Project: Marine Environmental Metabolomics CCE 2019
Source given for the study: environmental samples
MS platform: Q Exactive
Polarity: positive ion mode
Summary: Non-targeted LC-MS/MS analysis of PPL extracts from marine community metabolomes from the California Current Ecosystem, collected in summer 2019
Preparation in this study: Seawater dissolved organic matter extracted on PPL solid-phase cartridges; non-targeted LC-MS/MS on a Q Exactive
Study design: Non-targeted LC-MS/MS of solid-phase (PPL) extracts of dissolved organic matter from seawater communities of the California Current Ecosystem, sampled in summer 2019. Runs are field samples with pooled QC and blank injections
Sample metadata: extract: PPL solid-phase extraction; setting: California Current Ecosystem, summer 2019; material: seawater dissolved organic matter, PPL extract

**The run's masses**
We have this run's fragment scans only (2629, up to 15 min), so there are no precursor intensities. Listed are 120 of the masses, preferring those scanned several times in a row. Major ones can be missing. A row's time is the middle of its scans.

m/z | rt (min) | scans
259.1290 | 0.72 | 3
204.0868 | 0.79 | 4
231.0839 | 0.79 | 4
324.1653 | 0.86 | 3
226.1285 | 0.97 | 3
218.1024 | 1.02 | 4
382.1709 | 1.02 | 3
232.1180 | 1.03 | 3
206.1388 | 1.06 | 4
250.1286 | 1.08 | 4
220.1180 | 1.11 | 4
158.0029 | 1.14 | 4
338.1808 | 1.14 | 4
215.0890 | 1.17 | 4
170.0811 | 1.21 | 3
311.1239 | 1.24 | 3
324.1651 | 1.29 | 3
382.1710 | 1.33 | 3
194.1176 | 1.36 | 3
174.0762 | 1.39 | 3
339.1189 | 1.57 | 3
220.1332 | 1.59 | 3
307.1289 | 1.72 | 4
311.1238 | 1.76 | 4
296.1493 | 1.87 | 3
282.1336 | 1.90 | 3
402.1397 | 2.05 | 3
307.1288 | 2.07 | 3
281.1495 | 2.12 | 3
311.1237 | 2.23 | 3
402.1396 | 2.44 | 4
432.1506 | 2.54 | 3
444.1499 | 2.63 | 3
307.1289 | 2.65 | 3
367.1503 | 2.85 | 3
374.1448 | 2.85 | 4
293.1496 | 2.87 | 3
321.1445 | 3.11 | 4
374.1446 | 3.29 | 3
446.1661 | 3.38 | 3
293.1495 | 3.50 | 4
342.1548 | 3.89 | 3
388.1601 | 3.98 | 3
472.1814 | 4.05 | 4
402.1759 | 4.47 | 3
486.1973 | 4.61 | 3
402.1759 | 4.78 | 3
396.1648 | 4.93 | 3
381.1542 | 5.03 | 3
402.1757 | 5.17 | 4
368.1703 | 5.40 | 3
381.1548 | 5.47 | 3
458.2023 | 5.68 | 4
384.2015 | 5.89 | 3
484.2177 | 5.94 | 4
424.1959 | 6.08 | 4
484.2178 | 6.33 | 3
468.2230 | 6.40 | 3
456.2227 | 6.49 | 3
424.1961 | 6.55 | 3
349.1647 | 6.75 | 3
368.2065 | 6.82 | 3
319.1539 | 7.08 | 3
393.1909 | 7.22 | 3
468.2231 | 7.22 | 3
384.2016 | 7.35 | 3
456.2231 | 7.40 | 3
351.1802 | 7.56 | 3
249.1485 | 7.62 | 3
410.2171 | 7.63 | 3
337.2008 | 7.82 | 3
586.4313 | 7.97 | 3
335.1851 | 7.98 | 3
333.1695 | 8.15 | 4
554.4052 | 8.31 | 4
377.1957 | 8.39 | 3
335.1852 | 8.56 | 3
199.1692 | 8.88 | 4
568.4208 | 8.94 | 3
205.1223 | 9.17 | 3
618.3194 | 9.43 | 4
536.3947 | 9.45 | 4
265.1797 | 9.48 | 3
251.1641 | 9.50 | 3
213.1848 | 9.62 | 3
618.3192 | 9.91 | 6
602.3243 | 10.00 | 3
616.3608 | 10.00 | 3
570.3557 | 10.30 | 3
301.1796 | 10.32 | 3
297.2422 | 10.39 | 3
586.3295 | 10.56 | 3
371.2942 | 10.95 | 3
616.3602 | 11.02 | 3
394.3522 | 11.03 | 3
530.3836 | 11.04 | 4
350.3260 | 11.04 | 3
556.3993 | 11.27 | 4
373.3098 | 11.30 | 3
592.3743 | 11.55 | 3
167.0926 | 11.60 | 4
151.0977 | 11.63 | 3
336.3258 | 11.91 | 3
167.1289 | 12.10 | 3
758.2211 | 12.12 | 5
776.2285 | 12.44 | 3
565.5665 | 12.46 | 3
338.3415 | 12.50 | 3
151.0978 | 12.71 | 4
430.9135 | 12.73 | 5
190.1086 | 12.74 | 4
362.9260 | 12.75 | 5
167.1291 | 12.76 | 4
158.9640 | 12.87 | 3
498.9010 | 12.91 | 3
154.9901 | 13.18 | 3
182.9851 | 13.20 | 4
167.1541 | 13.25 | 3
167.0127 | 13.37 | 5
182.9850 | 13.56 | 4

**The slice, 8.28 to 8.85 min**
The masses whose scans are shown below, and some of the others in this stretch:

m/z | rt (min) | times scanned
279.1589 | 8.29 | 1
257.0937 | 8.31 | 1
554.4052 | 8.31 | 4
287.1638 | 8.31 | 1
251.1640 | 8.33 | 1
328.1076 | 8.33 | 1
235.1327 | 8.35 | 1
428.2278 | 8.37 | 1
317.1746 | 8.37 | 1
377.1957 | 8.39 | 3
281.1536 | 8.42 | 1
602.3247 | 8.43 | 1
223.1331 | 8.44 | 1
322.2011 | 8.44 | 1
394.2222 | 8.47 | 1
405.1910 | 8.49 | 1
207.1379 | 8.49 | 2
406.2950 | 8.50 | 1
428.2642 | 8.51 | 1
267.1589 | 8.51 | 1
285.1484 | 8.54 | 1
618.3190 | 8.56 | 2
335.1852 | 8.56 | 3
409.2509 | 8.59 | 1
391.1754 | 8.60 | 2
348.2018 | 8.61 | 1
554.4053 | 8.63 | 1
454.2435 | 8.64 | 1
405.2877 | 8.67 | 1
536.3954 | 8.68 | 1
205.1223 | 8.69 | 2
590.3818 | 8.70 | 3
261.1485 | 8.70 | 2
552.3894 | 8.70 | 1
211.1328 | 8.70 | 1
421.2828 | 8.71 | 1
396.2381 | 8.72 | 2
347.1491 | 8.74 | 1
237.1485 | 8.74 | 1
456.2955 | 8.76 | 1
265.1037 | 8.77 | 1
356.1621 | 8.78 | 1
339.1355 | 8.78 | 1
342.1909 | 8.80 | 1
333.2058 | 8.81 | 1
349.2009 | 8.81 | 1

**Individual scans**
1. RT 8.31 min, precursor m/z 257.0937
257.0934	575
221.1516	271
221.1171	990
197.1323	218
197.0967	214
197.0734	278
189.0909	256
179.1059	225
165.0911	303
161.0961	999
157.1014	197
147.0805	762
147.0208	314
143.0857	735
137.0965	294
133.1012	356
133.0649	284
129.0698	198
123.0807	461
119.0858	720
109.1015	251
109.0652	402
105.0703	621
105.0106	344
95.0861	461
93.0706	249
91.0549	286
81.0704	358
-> Ion formula probably C13H18ClO3+. (p = 0.72).
Peak formulas, by exact mass: 257.0934: precursor; 221.1171: C13H17O3+ (loss of HCl); 197.0734: C11H14ClO+ (loss of C2H4O2); 189.0909: C12H13O2+; 165.0911: C10H13O2+ (loss of C3H5ClO); 161.0961: C11H13O+ (loss of C2H5ClO2); 147.0805: C10H11O+; 147.0208: C6H8ClO2+; 143.0857: C11H11+; 137.0965: C9H13O+; 133.0649: C9H9O+; 129.0698: C10H9+; 123.0807: C8H11O+; 119.0858: C9H11+; 109.1015: C8H13+; 109.0652: C7H9O+; 105.0703: C8H9+; 105.0106: C4H6ClO+; 95.0861: C7H11+; 93.0706: C7H9+; 91.0549: C7H7+; 81.0704: C6H9+

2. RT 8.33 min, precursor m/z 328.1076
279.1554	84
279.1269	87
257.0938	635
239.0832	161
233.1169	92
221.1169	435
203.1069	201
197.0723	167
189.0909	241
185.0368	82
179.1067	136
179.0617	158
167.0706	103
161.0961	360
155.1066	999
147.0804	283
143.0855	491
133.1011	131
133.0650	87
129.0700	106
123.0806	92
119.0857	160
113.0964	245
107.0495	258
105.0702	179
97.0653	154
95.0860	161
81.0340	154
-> Fragments with one fitting formula: 143.0855 C11H11+, 129.0700 C10H9+, 123.0806 C8H11O+, 119.0857 C9H11+, 113.0964 C7H13O+, 107.0495 C7H7O+, 105.0702 C8H9+, 97.0653 C6H9O+, 95.0860 C7H11+, 81.0340 C5H5O+. No confident formula. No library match.

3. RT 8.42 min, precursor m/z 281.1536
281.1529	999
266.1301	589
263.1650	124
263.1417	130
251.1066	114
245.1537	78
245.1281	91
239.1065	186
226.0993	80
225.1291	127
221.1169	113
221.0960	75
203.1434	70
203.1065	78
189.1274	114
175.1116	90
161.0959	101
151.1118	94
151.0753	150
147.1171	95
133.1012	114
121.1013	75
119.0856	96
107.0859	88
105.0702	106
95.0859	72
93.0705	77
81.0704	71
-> Ion formula C19H21O2+; adduct and structure open. (p = 1.00).
Peak formulas, by exact mass: 281.1529: precursor; 266.1301: C18H18O2+•; 251.1066: C17H15O2+ (loss of C2H6); 239.1065: C16H15O2+ (loss of C3H6); 226.0993: C15H14O2+•; 225.1291: C16H17O+ (loss of C3H4O); 221.0960: C16H13O+ (loss of C3H8O); 203.1065: C13H15O2+ (loss of C6H6); 189.1274: C13H17O+ (loss of C6H4O); 175.1116: C12H15O+; 161.0959: C11H13O+; 151.1118: C10H15O+; 151.0753: C9H11O2+; 147.1171: C11H15+; 119.0856: C9H11+; 107.0859: C8H11+; 105.0702: C8H9+; 95.0859: C7H11+; 93.0705: C7H9+; 81.0704: C6H9+

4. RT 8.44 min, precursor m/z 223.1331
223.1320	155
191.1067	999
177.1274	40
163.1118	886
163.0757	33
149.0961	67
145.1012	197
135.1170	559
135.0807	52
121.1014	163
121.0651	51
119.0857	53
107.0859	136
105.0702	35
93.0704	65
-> Ion formula C13H19O3+; adduct and structure open. (p = 1.00).
Peak formulas, by exact mass: 223.1320: precursor; 191.1067: C12H15O2+ (loss of CH4O); 177.1274: C12H17O+ (loss of CH2O2); 163.1118: C11H15O+ (loss of C2H4O2); 149.0961: C10H13O+ (loss of C3H6O2); 135.1170: C10H15+ (loss of C3H4O3); 135.0807: C9H11O+ (loss of C4H8O2); 121.0651: C8H9O+; 119.0857: C9H11+; 107.0859: C8H11+; 93.0704: C7H9+

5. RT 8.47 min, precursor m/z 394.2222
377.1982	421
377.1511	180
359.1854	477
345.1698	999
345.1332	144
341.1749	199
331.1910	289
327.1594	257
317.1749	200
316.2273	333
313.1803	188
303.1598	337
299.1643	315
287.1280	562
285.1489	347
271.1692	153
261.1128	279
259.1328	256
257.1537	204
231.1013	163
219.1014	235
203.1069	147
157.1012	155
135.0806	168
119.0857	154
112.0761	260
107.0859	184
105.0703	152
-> Ion formula C21H32NO6+; adduct and structure open. (p = 1.00).
Peak formulas, by exact mass: 377.1982: C21H29O6+ (loss of NH3); 359.1854: C21H27O5+ (loss of H2O + NH3); 345.1698: C20H25O5+; 341.1749: C21H25O4+ (loss of 2 H2O + NH3); 331.1910: C20H27O4+ (loss of CH5NO2); 327.1594: C20H23O4+; 317.1749: C19H25O4+ (loss of C2H7NO2); 316.2273: C20H30NO2+ (loss of CH2O4); 313.1803: C20H25O3+; 303.1598: C18H23O4+ (loss of C3H9NO2); 299.1643: C19H23O3+; 285.1489: C18H21O3+; 271.1692: C18H23O2+; 261.1128: C15H17O4+; 259.1328: C16H19O3+; 257.1537: C17H21O2+; 231.1013: C14H15O3+; 219.1014: C13H15O3+; 203.1069: C13H15O2+; 135.0806: C9H11O+; 119.0857: C9H11+; 107.0859: C8H11+; 105.0703: C8H9+

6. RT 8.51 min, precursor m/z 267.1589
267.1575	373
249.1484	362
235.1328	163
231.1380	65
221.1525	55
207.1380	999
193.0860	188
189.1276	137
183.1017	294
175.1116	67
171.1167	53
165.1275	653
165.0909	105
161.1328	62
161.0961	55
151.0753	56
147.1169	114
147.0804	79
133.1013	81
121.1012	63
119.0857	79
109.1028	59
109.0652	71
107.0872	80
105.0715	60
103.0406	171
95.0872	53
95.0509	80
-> Ion formula C15H23O4+; adduct and structure open. (p = 1.00).
Peak formulas, by exact mass: 267.1575: precursor; 249.1484: C15H21O3+ (loss of H2O); 235.1328: C14H19O3+ (loss of CH4O); 231.1380: C15H19O2+ (loss of 2 H2O); 207.1380: C13H19O2+ (loss of C2H4O2); 193.0860: C11H13O3+ (loss of C4H10O); 189.1276: C13H17O+ (loss of C2H6O3); 183.1017: C10H15O3+ (loss of C5H8O); 175.1116: C12H15O+ (loss of C3H8O3); 171.1167: C13H15+; 165.1275: C11H17O+; 165.0909: C10H13O2+; 161.1328: C12H17+; 161.0961: C11H13O+; 151.0753: C9H11O2+; 147.1169: C11H15+; 147.0804: C10H11O+; 119.0857: C9H11+; 109.0652: C7H9O+

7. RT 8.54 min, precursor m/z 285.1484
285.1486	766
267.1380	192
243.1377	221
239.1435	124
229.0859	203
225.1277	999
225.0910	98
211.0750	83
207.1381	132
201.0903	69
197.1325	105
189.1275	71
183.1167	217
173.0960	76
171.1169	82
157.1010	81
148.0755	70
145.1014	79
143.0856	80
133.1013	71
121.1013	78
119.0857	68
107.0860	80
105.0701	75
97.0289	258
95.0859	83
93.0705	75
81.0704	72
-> Ion formula C18H21O3+; adduct and structure open. (p = 1.00).
Peak formulas, by exact mass: 285.1486: precursor; 267.1380: C18H19O2+ (loss of H2O); 239.1435: C17H19O+ (loss of CH2O2); 229.0859: C14H13O3+ (loss of C4H8); 225.1277: C16H17O+ (loss of C2H4O2); 225.0910: C15H13O2+ (loss of C3H8O); 197.1325: C15H17+ (loss of C3H4O3); 189.1275: C13H17O+ (loss of C5H4O2); 183.1167: C14H15+; 173.0960: C12H13O+; 171.1169: C13H15+; 143.0856: C11H11+; 119.0857: C9H11+; 107.0860: C8H11+; 105.0701: C8H9+; 97.0289: C5H5O2+; 95.0859: C7H11+; 93.0705: C7H9+; 81.0704: C6H9+

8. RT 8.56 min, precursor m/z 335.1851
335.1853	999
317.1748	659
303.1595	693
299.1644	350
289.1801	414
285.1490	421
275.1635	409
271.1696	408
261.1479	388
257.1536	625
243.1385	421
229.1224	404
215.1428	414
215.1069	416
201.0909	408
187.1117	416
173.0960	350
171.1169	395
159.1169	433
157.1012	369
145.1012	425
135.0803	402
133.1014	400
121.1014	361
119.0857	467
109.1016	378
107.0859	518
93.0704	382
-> Ion formula C19H27O5+; adduct and structure open. (p = 1.00).
Peak formulas, by exact mass: 335.1853: precursor; 317.1748: C19H25O4+ (loss of H2O); 303.1595: C18H23O4+ (loss of CH4O); 299.1644: C19H23O3+ (loss of 2 H2O); 289.1801: C18H25O3+ (loss of CH2O2); 285.1490: C18H21O3+; 271.1696: C18H23O2+ (loss of CH2O2 + H2O); 257.1536: C17H21O2+ (loss of C2H6O3); 243.1385: C16H19O2+ (loss of C3H8O3); 229.1224: C15H17O2+; 215.1428: C15H19O+; 215.1069: C14H15O2+; 201.0909: C13H13O2+; 187.1117: C13H15O+; 173.0960: C12H13O+; 171.1169: C13H15+; 159.1169: C12H15+; 135.0803: C9H11O+; 119.0857: C9H11+; 109.1016: C8H13+; 107.0859: C8H11+; 93.0704: C7H9+

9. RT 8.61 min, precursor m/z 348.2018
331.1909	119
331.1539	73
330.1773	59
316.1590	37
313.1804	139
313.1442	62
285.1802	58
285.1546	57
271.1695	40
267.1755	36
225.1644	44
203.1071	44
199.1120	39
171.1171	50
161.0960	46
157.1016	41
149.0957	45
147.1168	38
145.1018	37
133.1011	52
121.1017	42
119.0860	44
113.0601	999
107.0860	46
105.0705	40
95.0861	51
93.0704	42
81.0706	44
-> Tentatively Tetraethylene glycol dimethacrylate, C=C(C)C(=O)OCCOCCOCCOCCOC(=O)C(=C)C or a related isomer (C16H26O7, [M+NH4]+). (p = 0.50).
Ranked candidates for C16H26O7 [M+NH4]+: Tetraethylene glycol dimethacrylate, C=C(C)C(=O)OCCOCCOCCOCCOC(=O)C(=C)C, p=34%; CC=CC(=O)OCCOCCOCCOCCOC(=O)C=CC, p=4%; something else, p=62%
Peak formulas, by exact mass: 203.1071: C13H15O2+; 171.1171: C13H15+; 161.0960: C11H13O+; 149.0957: C10H13O+; 119.0860: C9H11+; 113.0601: C6H9O2+; 107.0860: C8H11+; 95.0861: C7H11+; 93.0704: C7H9+; 81.0706: C6H9+

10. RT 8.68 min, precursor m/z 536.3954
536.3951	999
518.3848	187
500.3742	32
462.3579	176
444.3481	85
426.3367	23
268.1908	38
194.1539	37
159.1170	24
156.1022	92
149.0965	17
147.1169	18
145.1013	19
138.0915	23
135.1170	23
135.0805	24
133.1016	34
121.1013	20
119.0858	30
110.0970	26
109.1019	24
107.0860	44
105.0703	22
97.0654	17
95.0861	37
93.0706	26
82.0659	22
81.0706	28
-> Ion formula C31H54NO6+; adduct and structure open. (p = 0.92).
Peak formulas, by exact mass: 536.3951: precursor; 518.3848: C31H52NO5+ (loss of H2O); 500.3742: C31H50NO4+ (loss of 2 H2O); 462.3579: C28H48NO4+ (loss of C3H6O2); 444.3481: C28H46NO3+ (loss of C3H8O3); 426.3367: C28H44NO2+; 268.1908: C15H26NO3+; 194.1539: C12H20NO+; 159.1170: C12H15+; 156.1022: C8H14NO2+; 149.0965: C10H13O+; 147.1169: C11H15+; 138.0915: C8H12NO+; 135.1170: C10H15+; 135.0805: C9H11O+; 119.0858: C9H11+; 110.0970: C7H12N+; 109.1019: C8H13+; 107.0860: C8H11+; 105.0703: C8H9+; 97.0654: C6H9O+; 95.0861: C7H11+; 93.0706: C7H9+; 82.0659: C5H8N+; 81.0706: C6H9+

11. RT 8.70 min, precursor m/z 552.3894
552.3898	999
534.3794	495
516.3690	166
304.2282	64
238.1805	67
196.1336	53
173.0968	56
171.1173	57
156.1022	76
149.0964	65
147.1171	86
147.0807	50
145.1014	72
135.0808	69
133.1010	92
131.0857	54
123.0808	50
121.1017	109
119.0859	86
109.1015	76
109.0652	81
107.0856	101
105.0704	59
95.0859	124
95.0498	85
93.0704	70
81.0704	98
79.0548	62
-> Ion formula C31H54NO7+; adduct and structure open. (p = 0.99).
Peak formulas, by exact mass: 552.3898: precursor; 534.3794: C31H52NO6+ (loss of H2O); 516.3690: C31H50NO5+ (loss of 2 H2O); 304.2282: C19H30NO2+; 238.1805: C14H24NO2+; 196.1336: C11H18NO2+; 173.0968: C12H13O+; 171.1173: C13H15+; 156.1022: C8H14NO2+; 149.0964: C10H13O+; 147.1171: C11H15+; 147.0807: C10H11O+; 135.0808: C9H11O+; 131.0857: C10H11+; 123.0808: C8H11O+; 119.0859: C9H11+; 109.1015: C8H13+; 109.0652: C7H9O+; 107.0856: C8H11+; 105.0704: C8H9+; 95.0859: C7H11+; 95.0498: C6H7O+; 93.0704: C7H9+; 81.0704: C6H9+; 79.0548: C6H7+

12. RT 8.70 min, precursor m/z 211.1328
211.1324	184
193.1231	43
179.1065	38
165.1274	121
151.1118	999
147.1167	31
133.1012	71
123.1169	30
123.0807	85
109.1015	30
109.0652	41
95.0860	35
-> Likely formula C12H18O3 ([M+H]+, ion C12H19O3+). (p = 0.92).
Ranked candidates for C12H18O3 [M+H]+: Jasmonic acid, CCC=CCC1C(=O)CCC1CC(=O)O, p=21%; CCCc1oc(CCC(=O)O)c(C)c1C (in silico), p=9%; something else, p=70%
Peak formulas, by exact mass: 211.1324: precursor; 193.1231: C12H17O2+ (loss of H2O); 165.1274: C11H17O+ (loss of CH2O2); 151.1118: C10H15O+ (loss of C2H4O2); 123.0807: C8H11O+ (loss of C4H8O2); 109.0652: C7H9O+

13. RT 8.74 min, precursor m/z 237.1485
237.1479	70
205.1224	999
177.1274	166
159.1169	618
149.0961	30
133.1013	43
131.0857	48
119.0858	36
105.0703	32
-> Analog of Methyl jasmonate (CCC=CCC1C(=O)CCC1CC(=O)OC); mass difference +12.0000, +C. 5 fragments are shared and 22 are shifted. Formula C14H20O3, [M+H]+. Treat the relationship as a lead only.
Peak formulas, by exact mass: 237.1479: precursor; 205.1224: C13H17O2+ (loss of CH4O); 177.1274: C12H17O+ (loss of C2H4O2); 159.1169: C12H15+ (loss of C2H6O3); 149.0961: C10H13O+ (loss of C4H8O2); 131.0857: C10H11+; 119.0858: C9H11+; 105.0703: C8H9+

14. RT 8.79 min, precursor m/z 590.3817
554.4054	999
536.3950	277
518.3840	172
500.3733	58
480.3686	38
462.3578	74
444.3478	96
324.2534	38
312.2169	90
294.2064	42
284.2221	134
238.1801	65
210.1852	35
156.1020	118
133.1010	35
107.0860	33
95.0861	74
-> Fragments with one fitting formula: 156.1020 C8H14NO2+, 95.0861 C7H11+. No confident formula. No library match.

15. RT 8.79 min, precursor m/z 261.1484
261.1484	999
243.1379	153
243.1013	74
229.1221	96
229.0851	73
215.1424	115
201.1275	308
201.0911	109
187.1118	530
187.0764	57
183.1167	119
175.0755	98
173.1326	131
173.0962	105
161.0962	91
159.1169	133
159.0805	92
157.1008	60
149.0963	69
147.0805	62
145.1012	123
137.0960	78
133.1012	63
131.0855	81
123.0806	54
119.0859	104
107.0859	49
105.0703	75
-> Ion formula C16H21O3+; adduct and structure open. (p = 1.00).
Peak formulas, by exact mass: 261.1484: precursor; 243.1379: C16H19O2+ (loss of H2O); 229.1221: C15H17O2+ (loss of CH4O); 201.1275: C14H17O+ (loss of C2H4O2); 201.0911: C13H13O2+ (loss of C3H8O); 187.1118: C13H15O+ (loss of C3H6O2); 187.0764: C12H11O2+ (loss of C4H10O); 183.1167: C14H15+ (loss of C2H6O3); 175.0755: C11H11O2+ (loss of C5H10O); 173.1326: C13H17+ (loss of C3H4O3); 173.0962: C12H13O+ (loss of C4H8O2); 161.0962: C11H13O+; 159.1169: C12H15+; 159.0805: C11H11O+; 149.0963: C10H13O+; 147.0805: C10H11O+; 137.0960: C9H13O+; 131.0855: C10H11+; 123.0806: C8H11O+; 119.0859: C9H11+; 107.0859: C8H11+; 105.0703: C8H9+

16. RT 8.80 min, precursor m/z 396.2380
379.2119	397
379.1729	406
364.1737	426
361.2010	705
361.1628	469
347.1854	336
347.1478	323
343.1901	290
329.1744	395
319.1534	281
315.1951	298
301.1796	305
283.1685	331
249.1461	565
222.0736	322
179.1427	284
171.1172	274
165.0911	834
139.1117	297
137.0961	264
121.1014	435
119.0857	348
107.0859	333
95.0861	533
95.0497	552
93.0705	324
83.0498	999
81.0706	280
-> Likely formula C21H30O6 ([M+NH4]+, ion C21H34NO6+). (p = 0.93).
Peak formulas, by exact mass: 379.2119: C21H31O6+ (loss of NH3); 361.2010: C21H29O5+ (loss of H2O + NH3); 347.1854: C20H27O5+; 179.1427: C12H19O+; 171.1172: C13H15+; 165.0911: C10H13O2+; 139.1117: C9H15O+; 137.0961: C9H13O+; 119.0857: C9H11+; 107.0859: C8H11+; 95.0861: C7H11+; 95.0497: C6H7O+; 93.0705: C7H9+; 83.0498: C5H7O+; 81.0706: C6H9+

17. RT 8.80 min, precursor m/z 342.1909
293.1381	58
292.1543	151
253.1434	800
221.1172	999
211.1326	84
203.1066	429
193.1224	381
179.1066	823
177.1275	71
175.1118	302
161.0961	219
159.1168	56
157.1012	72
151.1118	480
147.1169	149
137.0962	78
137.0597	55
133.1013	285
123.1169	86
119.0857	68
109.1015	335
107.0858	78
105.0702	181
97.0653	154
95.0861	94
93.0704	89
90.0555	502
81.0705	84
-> Ion formula C17H28NO6+; adduct and structure open. (p = 0.97).
Peak formulas, by exact mass: 292.1543: C16H22NO4+; 253.1434: C14H21O4+ (loss of C3H7NO2); 221.1172: C13H17O3+; 193.1224: C12H17O2+; 179.1066: C11H15O2+; 177.1275: C12H17O+; 175.1118: C12H15O+; 161.0961: C11H13O+; 159.1168: C12H15+; 151.1118: C10H15O+; 147.1169: C11H15+; 137.0962: C9H13O+; 137.0597: C8H9O2+; 123.1169: C9H15+; 119.0857: C9H11+; 109.1015: C8H13+; 107.0858: C8H11+; 105.0702: C8H9+; 97.0653: C6H9O+; 95.0861: C7H11+; 93.0704: C7H9+; 90.0555: C3H8NO2+; 81.0705: C6H9+

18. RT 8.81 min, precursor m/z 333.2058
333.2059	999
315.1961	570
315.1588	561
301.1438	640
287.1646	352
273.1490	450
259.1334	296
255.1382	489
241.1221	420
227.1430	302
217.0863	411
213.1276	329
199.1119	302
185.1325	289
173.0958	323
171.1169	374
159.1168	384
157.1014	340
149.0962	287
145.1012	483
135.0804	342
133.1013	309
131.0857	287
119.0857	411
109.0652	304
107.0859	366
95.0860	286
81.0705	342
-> Ion formula C20H29O4+; adduct and structure open. (p = 0.99).
Peak formulas, by exact mass: 333.2059: precursor; 315.1961: C20H27O3+ (loss of H2O); 287.1646: C18H23O3+ (loss of C2H6O); 273.1490: C17H21O3+ (loss of C3H8O); 259.1334: C16H19O3+ (loss of C4H10O); 255.1382: C17H19O2+; 227.1430: C16H19O+; 217.0863: C13H13O3+; 213.1276: C15H17O+; 199.1119: C14H15O+; 185.1325: C14H17+; 173.0958: C12H13O+; 171.1169: C13H15+; 159.1168: C12H15+; 149.0962: C10H13O+; 135.0804: C9H11O+; 131.0857: C10H11+; 119.0857: C9H11+; 109.0652: C7H9O+; 107.0859: C8H11+; 95.0860: C7H11+; 81.0705: C6H9+

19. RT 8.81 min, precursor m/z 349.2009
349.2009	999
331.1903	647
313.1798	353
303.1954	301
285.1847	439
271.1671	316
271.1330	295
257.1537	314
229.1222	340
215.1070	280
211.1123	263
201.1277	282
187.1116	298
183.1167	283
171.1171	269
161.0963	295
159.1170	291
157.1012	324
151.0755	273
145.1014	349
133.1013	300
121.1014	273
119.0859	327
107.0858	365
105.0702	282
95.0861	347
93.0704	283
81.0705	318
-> Likely formula C20H28O5 ([M+H]+, ion C20H29O5+). (p = 0.89).
Peak formulas, by exact mass: 349.2009: precursor; 331.1903: C20H27O4+ (loss of H2O); 313.1798: C20H25O3+ (loss of 2 H2O); 303.1954: C19H27O3+ (loss of CH2O2); 271.1330: C17H19O3+; 257.1537: C17H21O2+ (loss of C3H8O3); 229.1222: C15H17O2+; 215.1070: C14H15O2+; 201.1277: C14H17O+; 187.1116: C13H15O+; 183.1167: C14H15+; 171.1171: C13H15+; 161.0963: C11H13O+; 159.1170: C12H15+; 151.0755: C9H11O2+; 119.0859: C9H11+; 107.0858: C8H11+; 105.0702: C8H9+; 95.0861: C7H11+; 93.0704: C7H9+; 81.0705: C6H9+

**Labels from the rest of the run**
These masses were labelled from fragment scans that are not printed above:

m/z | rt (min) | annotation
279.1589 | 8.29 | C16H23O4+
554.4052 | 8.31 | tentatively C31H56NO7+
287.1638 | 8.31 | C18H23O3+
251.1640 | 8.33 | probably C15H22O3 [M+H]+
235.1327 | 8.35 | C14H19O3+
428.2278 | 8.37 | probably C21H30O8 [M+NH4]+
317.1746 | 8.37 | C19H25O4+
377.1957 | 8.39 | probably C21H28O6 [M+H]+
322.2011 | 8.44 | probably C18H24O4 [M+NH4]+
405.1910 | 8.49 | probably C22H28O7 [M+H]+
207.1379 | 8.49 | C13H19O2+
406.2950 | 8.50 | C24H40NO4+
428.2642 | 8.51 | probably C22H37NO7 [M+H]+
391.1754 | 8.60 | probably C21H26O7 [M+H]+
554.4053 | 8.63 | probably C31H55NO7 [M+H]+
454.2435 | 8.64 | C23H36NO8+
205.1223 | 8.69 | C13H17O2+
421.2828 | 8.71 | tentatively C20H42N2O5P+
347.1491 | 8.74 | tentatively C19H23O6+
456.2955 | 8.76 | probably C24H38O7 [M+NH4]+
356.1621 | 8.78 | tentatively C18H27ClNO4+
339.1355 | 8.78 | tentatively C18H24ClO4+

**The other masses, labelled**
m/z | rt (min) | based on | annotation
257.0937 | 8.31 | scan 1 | tentatively C13H18ClO3+
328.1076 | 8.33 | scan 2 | unknown
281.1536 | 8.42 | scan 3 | C19H21O2+
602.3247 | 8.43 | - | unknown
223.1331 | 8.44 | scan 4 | C13H19O3+
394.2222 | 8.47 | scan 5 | C21H32NO6+
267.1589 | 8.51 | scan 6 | C15H23O4+
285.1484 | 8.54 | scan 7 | C18H21O3+
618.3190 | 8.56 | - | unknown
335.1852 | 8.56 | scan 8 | C19H27O5+
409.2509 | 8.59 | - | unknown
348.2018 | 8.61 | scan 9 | tentatively Tetraethylene glycol dimethacrylate or an isomer, C16H26O7 [M+NH4]+, usually a lab contaminant
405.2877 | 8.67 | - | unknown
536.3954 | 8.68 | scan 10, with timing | probably [M+H-H2O]+ of the molecule that gives 554.4053 (C31H55NO7)
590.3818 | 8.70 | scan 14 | unknown
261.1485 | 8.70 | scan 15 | C16H21O3+
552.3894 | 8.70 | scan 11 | C31H54NO7+
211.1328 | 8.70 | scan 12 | probably C12H18O3 [M+H]+
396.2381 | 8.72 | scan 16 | probably C21H30O6 [M+NH4]+
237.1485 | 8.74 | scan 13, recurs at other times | probably C14H20O3 [M+H]+ (perhaps background, or a peak's tail)
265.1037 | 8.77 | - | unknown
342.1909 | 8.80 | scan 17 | C17H28NO6+
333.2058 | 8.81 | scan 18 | C20H29O4+
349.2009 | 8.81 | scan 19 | probably C20H28O5 [M+H]+

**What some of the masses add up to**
- At 8.63 min, 2 masses probably come from one molecule, C31H55NO7: 554.4053 [M+H]+ and 536.3954 [M+H-H2O]+.